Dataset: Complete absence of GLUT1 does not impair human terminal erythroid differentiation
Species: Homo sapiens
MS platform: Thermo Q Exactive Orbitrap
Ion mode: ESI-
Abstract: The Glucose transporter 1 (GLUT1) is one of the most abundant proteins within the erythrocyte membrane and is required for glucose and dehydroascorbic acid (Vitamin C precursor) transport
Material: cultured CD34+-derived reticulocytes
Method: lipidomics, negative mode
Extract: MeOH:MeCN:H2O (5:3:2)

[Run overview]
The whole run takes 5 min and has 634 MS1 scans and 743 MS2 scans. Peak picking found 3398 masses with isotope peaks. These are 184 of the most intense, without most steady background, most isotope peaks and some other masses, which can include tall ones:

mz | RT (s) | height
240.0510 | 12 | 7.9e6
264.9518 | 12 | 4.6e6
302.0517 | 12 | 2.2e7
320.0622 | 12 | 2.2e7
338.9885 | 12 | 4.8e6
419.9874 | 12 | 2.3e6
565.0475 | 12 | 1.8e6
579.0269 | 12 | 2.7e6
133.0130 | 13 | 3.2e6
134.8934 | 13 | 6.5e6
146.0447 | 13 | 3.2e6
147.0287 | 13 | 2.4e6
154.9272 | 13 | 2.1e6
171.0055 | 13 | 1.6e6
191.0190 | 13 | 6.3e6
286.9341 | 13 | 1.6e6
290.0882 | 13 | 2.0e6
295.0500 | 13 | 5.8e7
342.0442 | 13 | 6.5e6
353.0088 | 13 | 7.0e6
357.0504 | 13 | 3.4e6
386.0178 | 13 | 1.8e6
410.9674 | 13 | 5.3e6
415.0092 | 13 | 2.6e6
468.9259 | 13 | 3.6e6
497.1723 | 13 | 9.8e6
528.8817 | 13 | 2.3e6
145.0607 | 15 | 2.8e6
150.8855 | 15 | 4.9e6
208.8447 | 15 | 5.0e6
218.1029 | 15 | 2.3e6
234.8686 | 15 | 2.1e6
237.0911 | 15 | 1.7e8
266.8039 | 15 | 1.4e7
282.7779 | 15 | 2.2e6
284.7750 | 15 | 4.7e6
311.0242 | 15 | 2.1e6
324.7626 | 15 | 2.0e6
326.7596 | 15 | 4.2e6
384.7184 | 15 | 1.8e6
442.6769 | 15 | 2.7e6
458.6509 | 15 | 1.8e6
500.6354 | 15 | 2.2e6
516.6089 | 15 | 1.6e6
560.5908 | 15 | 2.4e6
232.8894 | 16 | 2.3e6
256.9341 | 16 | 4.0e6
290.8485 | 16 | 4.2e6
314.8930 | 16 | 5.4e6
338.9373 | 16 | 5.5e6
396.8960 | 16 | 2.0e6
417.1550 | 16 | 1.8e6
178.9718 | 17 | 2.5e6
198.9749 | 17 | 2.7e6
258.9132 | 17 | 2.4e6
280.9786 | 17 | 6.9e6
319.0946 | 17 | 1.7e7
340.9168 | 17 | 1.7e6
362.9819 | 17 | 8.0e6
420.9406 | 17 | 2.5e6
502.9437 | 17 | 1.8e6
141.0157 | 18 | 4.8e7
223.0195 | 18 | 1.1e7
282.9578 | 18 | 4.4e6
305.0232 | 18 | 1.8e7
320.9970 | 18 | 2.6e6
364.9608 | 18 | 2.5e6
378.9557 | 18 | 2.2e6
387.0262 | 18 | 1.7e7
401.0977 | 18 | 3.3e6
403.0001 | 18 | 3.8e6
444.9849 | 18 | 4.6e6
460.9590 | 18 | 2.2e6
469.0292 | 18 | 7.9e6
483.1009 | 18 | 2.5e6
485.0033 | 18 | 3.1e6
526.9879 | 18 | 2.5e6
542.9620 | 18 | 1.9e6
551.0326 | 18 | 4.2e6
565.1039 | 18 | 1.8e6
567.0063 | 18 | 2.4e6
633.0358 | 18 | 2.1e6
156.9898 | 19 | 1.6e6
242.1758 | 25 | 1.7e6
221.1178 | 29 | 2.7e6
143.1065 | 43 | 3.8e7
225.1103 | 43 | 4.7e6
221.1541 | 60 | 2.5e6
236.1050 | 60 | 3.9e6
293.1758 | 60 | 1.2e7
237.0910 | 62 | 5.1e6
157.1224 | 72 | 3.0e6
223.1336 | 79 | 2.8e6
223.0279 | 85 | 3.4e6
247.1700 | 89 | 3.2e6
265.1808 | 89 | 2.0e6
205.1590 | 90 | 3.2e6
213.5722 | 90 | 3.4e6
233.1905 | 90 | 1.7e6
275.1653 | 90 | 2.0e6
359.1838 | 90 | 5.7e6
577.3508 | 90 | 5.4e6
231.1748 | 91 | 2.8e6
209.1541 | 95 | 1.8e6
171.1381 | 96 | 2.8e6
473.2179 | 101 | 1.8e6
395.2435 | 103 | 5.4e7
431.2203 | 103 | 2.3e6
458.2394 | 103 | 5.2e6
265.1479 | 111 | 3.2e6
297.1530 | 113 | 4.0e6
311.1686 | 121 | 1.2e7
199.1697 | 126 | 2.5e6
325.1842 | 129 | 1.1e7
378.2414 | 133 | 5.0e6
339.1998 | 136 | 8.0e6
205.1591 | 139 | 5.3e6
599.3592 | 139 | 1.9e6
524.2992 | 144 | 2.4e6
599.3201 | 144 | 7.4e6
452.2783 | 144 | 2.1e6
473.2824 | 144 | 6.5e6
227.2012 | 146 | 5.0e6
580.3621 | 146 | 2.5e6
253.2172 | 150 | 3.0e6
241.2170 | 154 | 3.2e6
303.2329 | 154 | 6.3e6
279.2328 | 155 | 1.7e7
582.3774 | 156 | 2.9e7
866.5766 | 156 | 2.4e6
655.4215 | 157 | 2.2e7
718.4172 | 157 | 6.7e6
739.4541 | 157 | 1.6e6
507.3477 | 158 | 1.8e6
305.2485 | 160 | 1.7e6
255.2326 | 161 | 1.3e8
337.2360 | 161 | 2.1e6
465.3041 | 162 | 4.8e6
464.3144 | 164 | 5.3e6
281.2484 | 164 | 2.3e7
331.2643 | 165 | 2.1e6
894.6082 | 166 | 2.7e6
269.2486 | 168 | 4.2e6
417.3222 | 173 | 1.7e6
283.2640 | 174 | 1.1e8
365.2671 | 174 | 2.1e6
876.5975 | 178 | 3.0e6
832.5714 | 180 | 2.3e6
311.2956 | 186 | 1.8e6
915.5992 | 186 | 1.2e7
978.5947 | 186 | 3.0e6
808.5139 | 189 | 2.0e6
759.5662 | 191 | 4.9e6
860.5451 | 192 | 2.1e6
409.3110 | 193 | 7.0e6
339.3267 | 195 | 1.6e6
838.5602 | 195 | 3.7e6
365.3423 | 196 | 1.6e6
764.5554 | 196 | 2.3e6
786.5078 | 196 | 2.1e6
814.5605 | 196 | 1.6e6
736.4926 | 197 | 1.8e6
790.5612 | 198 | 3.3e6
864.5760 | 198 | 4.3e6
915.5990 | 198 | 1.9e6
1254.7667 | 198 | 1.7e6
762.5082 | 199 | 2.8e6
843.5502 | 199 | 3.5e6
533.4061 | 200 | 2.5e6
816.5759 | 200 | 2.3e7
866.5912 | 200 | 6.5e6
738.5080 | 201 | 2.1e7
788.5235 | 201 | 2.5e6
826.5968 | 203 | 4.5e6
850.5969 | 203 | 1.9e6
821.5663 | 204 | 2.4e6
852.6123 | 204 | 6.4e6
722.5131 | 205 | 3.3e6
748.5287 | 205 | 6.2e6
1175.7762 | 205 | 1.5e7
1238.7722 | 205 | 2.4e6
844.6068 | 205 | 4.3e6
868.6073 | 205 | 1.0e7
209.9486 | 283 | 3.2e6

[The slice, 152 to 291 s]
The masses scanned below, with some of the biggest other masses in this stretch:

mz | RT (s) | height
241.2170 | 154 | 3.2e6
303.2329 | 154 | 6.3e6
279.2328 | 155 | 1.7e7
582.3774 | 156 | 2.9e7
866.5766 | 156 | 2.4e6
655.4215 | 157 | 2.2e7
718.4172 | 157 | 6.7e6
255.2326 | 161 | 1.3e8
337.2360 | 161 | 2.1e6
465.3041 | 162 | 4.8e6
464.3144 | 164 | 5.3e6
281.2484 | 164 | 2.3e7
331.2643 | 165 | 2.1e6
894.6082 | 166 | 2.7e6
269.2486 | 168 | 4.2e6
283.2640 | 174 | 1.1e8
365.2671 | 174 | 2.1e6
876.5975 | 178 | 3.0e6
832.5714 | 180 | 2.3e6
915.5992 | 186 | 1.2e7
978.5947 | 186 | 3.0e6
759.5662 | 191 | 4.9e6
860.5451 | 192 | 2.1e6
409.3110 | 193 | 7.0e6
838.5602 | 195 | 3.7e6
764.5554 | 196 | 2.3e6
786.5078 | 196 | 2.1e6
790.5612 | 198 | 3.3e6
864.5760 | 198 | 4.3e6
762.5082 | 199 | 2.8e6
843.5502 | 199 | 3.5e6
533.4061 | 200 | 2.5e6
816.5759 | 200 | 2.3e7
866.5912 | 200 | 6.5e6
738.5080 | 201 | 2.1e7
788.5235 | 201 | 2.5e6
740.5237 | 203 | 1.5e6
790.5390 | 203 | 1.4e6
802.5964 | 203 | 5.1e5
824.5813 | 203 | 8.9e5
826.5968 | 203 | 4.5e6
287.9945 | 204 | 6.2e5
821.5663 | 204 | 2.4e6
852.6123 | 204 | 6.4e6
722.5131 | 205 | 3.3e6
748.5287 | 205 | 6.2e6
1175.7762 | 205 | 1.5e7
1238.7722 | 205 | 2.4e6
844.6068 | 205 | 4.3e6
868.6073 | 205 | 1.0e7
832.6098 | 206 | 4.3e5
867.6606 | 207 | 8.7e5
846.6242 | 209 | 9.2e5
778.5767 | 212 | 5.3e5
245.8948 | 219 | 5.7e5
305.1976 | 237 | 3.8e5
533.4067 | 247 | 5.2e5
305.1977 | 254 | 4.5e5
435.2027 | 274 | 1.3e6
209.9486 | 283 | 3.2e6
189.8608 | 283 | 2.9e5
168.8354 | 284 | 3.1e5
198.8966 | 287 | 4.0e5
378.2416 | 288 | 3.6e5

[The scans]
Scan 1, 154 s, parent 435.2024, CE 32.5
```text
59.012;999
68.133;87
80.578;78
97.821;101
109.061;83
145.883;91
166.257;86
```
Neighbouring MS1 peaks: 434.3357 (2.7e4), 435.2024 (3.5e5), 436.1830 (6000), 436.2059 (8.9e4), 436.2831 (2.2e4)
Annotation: Ion formula probably C23H31O8-.

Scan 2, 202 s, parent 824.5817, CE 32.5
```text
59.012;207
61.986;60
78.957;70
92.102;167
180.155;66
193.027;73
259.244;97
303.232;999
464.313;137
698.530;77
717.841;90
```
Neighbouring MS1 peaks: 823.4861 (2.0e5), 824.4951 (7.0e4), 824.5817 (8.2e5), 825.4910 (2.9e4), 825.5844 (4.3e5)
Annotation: Likely formula C44H80NO7P ([M+CH3COO]-, ion C46H83NO9P-).
Fragment ions: m/z 698.530 C36H77NO9P- loss of C10H6 | m/z 464.313 C23H47NO6P- | m/z 303.232 C20H31O2- | m/z 193.027 C6H10O5P-

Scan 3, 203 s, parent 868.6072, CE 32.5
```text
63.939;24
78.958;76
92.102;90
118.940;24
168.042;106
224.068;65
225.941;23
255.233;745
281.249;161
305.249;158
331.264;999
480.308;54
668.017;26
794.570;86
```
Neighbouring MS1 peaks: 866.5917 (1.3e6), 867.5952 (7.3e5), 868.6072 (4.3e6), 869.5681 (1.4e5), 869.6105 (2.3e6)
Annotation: phosphatidylcholine; PC 16:0_22:4; C46H84NO8P; [M+CH3COO]-.
Fragment ions: m/z 480.308 C23H47NO7P- | m/z 224.068 C7H15NO5P- | m/z 168.042 C4H11NO4P-

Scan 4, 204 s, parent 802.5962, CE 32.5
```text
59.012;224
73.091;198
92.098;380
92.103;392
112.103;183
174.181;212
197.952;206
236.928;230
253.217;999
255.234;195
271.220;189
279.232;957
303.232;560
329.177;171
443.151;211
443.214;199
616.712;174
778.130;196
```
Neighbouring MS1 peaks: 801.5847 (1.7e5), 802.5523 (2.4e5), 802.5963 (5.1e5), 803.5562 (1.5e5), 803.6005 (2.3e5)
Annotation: Tentatively the lipid PE O-38:2 (C43H84NO7P, [M+HCOO]-).

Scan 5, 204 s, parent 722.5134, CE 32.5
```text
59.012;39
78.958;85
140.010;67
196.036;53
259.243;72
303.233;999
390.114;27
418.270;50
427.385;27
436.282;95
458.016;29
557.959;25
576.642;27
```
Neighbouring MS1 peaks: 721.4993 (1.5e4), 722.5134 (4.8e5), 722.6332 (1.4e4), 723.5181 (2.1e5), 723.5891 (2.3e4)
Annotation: Likely formula C41H74NO7P ([M-H]-, ion C41H73NO7P-).
Fragment ions: m/z 436.282 C21H43NO6P- | m/z 418.270 C21H41NO5P- | m/z 196.036 C5H11NO5P- | m/z 140.010 C2H7NO4P-

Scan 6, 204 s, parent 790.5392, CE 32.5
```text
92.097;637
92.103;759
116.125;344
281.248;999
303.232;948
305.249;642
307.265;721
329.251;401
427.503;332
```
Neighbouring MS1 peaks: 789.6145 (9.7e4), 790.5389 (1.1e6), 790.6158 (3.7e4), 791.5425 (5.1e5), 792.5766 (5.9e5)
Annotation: Ion formula probably C45H77NO8P-.

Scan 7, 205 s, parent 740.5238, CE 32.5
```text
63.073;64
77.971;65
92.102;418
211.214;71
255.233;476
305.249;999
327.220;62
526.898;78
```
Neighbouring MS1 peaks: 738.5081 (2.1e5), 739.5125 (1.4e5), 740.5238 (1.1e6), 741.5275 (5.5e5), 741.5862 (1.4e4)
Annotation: Composition C41H75NO8P-; not identified further. A better scan would help confirm this.

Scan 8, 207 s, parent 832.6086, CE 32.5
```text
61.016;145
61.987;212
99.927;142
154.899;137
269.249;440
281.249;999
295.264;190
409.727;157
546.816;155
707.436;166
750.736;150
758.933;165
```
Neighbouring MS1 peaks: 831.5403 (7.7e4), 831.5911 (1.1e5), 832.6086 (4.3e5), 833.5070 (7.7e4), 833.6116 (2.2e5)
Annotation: Ion formula probably C45H87NO10P-.

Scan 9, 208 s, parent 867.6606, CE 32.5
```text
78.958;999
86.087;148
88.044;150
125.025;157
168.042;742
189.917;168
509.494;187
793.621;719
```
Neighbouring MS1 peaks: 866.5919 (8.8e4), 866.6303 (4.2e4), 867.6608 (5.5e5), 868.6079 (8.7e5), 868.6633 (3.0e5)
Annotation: Composition C49H92N2O8P-; not identified further.
Fragment ions: m/z 793.621 C46H86N2O6P- loss of C3H6O2 | m/z 168.042 C4H11NO4P-

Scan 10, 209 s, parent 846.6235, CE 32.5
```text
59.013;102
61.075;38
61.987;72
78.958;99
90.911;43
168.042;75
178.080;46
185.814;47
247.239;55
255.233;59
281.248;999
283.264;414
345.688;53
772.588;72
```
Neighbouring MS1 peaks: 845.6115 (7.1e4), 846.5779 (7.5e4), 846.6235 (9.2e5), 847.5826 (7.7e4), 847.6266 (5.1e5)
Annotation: Composition C46H89NO10P-; not identified further. A better scan would help confirm this.

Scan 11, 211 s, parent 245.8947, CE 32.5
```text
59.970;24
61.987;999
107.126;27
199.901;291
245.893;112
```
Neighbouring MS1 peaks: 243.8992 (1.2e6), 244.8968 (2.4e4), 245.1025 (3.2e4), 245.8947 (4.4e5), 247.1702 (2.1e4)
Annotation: Reads as inorganic or metal-containing ion.

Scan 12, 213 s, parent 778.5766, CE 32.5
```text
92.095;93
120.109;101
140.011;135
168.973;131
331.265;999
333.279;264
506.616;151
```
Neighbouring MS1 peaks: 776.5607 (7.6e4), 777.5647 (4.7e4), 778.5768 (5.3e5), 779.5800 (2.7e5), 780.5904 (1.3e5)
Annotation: Ion formula probably C45H81NO7P-. A better scan would help confirm this.

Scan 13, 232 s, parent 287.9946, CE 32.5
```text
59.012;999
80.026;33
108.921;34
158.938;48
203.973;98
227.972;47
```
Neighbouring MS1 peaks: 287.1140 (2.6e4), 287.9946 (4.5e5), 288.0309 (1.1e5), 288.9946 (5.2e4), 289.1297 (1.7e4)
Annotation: Tentative formulas, best first: C10H8Cl2N3O3- 0.22; C8H8N3O5P2- 0.13. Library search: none.

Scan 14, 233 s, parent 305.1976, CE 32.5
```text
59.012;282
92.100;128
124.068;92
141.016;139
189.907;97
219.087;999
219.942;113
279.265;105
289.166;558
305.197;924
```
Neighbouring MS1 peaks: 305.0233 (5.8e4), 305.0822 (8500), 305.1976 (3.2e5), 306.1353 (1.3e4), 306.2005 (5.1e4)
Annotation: Tentative formulas, best first: C16H25N4O2- 0.28. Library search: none.

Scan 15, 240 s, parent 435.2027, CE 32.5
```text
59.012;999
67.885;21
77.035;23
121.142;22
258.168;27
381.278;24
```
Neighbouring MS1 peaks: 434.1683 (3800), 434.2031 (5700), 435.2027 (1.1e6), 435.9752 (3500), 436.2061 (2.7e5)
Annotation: Ion formula probably C23H31O8-. A better scan would help confirm this.

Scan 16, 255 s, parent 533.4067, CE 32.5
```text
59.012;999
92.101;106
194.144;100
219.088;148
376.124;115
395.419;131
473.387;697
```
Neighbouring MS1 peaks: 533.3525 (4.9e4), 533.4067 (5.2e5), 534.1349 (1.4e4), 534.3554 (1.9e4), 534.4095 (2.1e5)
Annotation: Tentative formulas, best first: C30H53N4O4- 0.35. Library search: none.

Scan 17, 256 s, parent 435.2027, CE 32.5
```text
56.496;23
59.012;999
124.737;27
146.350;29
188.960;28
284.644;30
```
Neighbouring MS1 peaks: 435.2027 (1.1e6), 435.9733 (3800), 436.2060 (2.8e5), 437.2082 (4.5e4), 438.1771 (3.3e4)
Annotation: Ion formula probably C23H31O8-. A better scan would help confirm this.

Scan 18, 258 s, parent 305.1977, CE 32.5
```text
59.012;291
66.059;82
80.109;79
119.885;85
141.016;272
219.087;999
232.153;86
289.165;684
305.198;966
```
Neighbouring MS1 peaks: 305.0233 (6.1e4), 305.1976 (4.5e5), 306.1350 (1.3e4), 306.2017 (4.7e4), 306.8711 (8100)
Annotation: Tentative formulas, best first: C16H25N4O2- 0.51. The first would be C16H26N4O2 as [M-H]-. Under C16H25N4O2-: assigned product ions: 289.165 C15H21N4O2-, 219.087 C10H11N4O2-. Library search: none.

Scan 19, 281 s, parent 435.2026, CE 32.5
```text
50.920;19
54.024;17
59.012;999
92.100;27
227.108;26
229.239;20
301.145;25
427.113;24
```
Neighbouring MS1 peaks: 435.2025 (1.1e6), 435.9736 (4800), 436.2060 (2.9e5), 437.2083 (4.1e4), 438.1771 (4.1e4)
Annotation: Ion formula probably C23H31O8-. A better scan would help confirm this.

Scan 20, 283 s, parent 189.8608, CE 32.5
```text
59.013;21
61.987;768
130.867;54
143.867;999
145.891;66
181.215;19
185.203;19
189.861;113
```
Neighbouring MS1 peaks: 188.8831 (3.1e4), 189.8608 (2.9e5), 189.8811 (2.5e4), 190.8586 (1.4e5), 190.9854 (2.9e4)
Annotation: Reads as inorganic or metal-containing ion.

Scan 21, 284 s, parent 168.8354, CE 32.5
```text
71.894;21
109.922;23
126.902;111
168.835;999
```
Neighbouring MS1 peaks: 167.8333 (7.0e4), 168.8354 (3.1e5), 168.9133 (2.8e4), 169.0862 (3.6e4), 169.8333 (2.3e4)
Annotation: Reads as inorganic or metal-containing ion.

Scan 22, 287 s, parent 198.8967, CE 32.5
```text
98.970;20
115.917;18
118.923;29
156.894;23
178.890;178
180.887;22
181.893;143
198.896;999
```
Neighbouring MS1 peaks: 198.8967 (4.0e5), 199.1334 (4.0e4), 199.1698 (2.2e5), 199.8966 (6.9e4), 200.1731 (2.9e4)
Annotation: Reads as inorganic or metal-containing ion.

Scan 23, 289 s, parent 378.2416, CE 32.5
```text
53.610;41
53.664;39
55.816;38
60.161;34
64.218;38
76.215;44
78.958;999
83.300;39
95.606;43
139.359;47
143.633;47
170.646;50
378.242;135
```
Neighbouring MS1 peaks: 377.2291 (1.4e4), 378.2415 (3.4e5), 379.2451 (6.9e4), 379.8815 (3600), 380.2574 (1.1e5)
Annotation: Composition C18H37NO5P-; not identified further. A better scan would help confirm this. Much of the strong signal is not assigned to this ion.

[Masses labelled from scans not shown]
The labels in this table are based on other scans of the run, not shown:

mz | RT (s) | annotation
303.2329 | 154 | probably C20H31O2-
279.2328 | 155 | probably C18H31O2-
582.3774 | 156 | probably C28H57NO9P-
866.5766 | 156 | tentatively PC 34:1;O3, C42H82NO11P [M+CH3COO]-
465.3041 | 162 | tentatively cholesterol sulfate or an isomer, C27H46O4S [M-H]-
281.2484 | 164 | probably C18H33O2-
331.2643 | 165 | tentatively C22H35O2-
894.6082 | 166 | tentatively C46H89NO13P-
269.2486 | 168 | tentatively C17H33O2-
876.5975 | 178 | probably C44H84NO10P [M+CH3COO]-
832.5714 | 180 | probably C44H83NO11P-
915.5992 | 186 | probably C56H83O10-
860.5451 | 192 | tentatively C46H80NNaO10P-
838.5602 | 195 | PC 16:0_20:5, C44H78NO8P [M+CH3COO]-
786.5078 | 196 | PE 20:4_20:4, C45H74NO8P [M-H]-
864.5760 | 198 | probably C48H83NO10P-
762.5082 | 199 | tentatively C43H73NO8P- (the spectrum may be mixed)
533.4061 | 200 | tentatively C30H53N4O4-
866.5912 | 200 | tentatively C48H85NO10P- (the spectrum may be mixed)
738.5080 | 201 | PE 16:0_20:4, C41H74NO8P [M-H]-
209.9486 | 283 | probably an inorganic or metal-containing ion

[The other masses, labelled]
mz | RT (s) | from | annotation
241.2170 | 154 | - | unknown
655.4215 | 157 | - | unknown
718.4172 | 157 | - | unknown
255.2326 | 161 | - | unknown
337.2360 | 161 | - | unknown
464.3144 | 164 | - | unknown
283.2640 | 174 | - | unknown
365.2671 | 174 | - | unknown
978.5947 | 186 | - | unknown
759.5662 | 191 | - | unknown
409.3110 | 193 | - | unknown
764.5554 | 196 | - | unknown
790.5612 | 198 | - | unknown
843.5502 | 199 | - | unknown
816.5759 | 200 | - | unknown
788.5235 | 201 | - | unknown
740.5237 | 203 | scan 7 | probably C41H75NO8P-
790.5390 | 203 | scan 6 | tentatively C45H77NO8P-
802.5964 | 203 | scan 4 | tentatively PE O-38:2, C43H84NO7P [M+HCOO]-
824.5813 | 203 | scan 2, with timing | probably C44H80NO7P [M+CH3COO]-, though it may just be [M-H+HCOONa]- of the molecule that gives 802.5964 (tentatively PE O-38:2)
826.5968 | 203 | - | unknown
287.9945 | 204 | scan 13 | unknown
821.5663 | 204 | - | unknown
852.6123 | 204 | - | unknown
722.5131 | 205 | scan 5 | probably C41H74NO7P [M-H]-
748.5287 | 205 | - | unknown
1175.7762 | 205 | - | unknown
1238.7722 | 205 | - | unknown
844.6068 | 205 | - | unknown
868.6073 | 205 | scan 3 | PC 16:0_22:4, C46H84NO8P [M+CH3COO]-
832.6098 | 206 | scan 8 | tentatively C45H87NO10P-
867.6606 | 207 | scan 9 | C49H92N2O8P-
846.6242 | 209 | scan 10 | probably C46H89NO10P-
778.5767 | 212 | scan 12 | tentatively C45H81NO7P-
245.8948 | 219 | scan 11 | probably an inorganic or metal-containing ion
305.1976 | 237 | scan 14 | unknown
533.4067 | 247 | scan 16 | unknown
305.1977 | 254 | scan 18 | unknown
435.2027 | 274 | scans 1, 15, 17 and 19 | tentatively C23H31O8-
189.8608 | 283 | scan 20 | probably an inorganic or metal-containing ion
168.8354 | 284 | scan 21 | probably an inorganic or metal-containing ion
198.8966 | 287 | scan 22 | probably an inorganic or metal-containing ion
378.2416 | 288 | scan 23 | probably C18H37NO5P- (the spectrum may be mixed)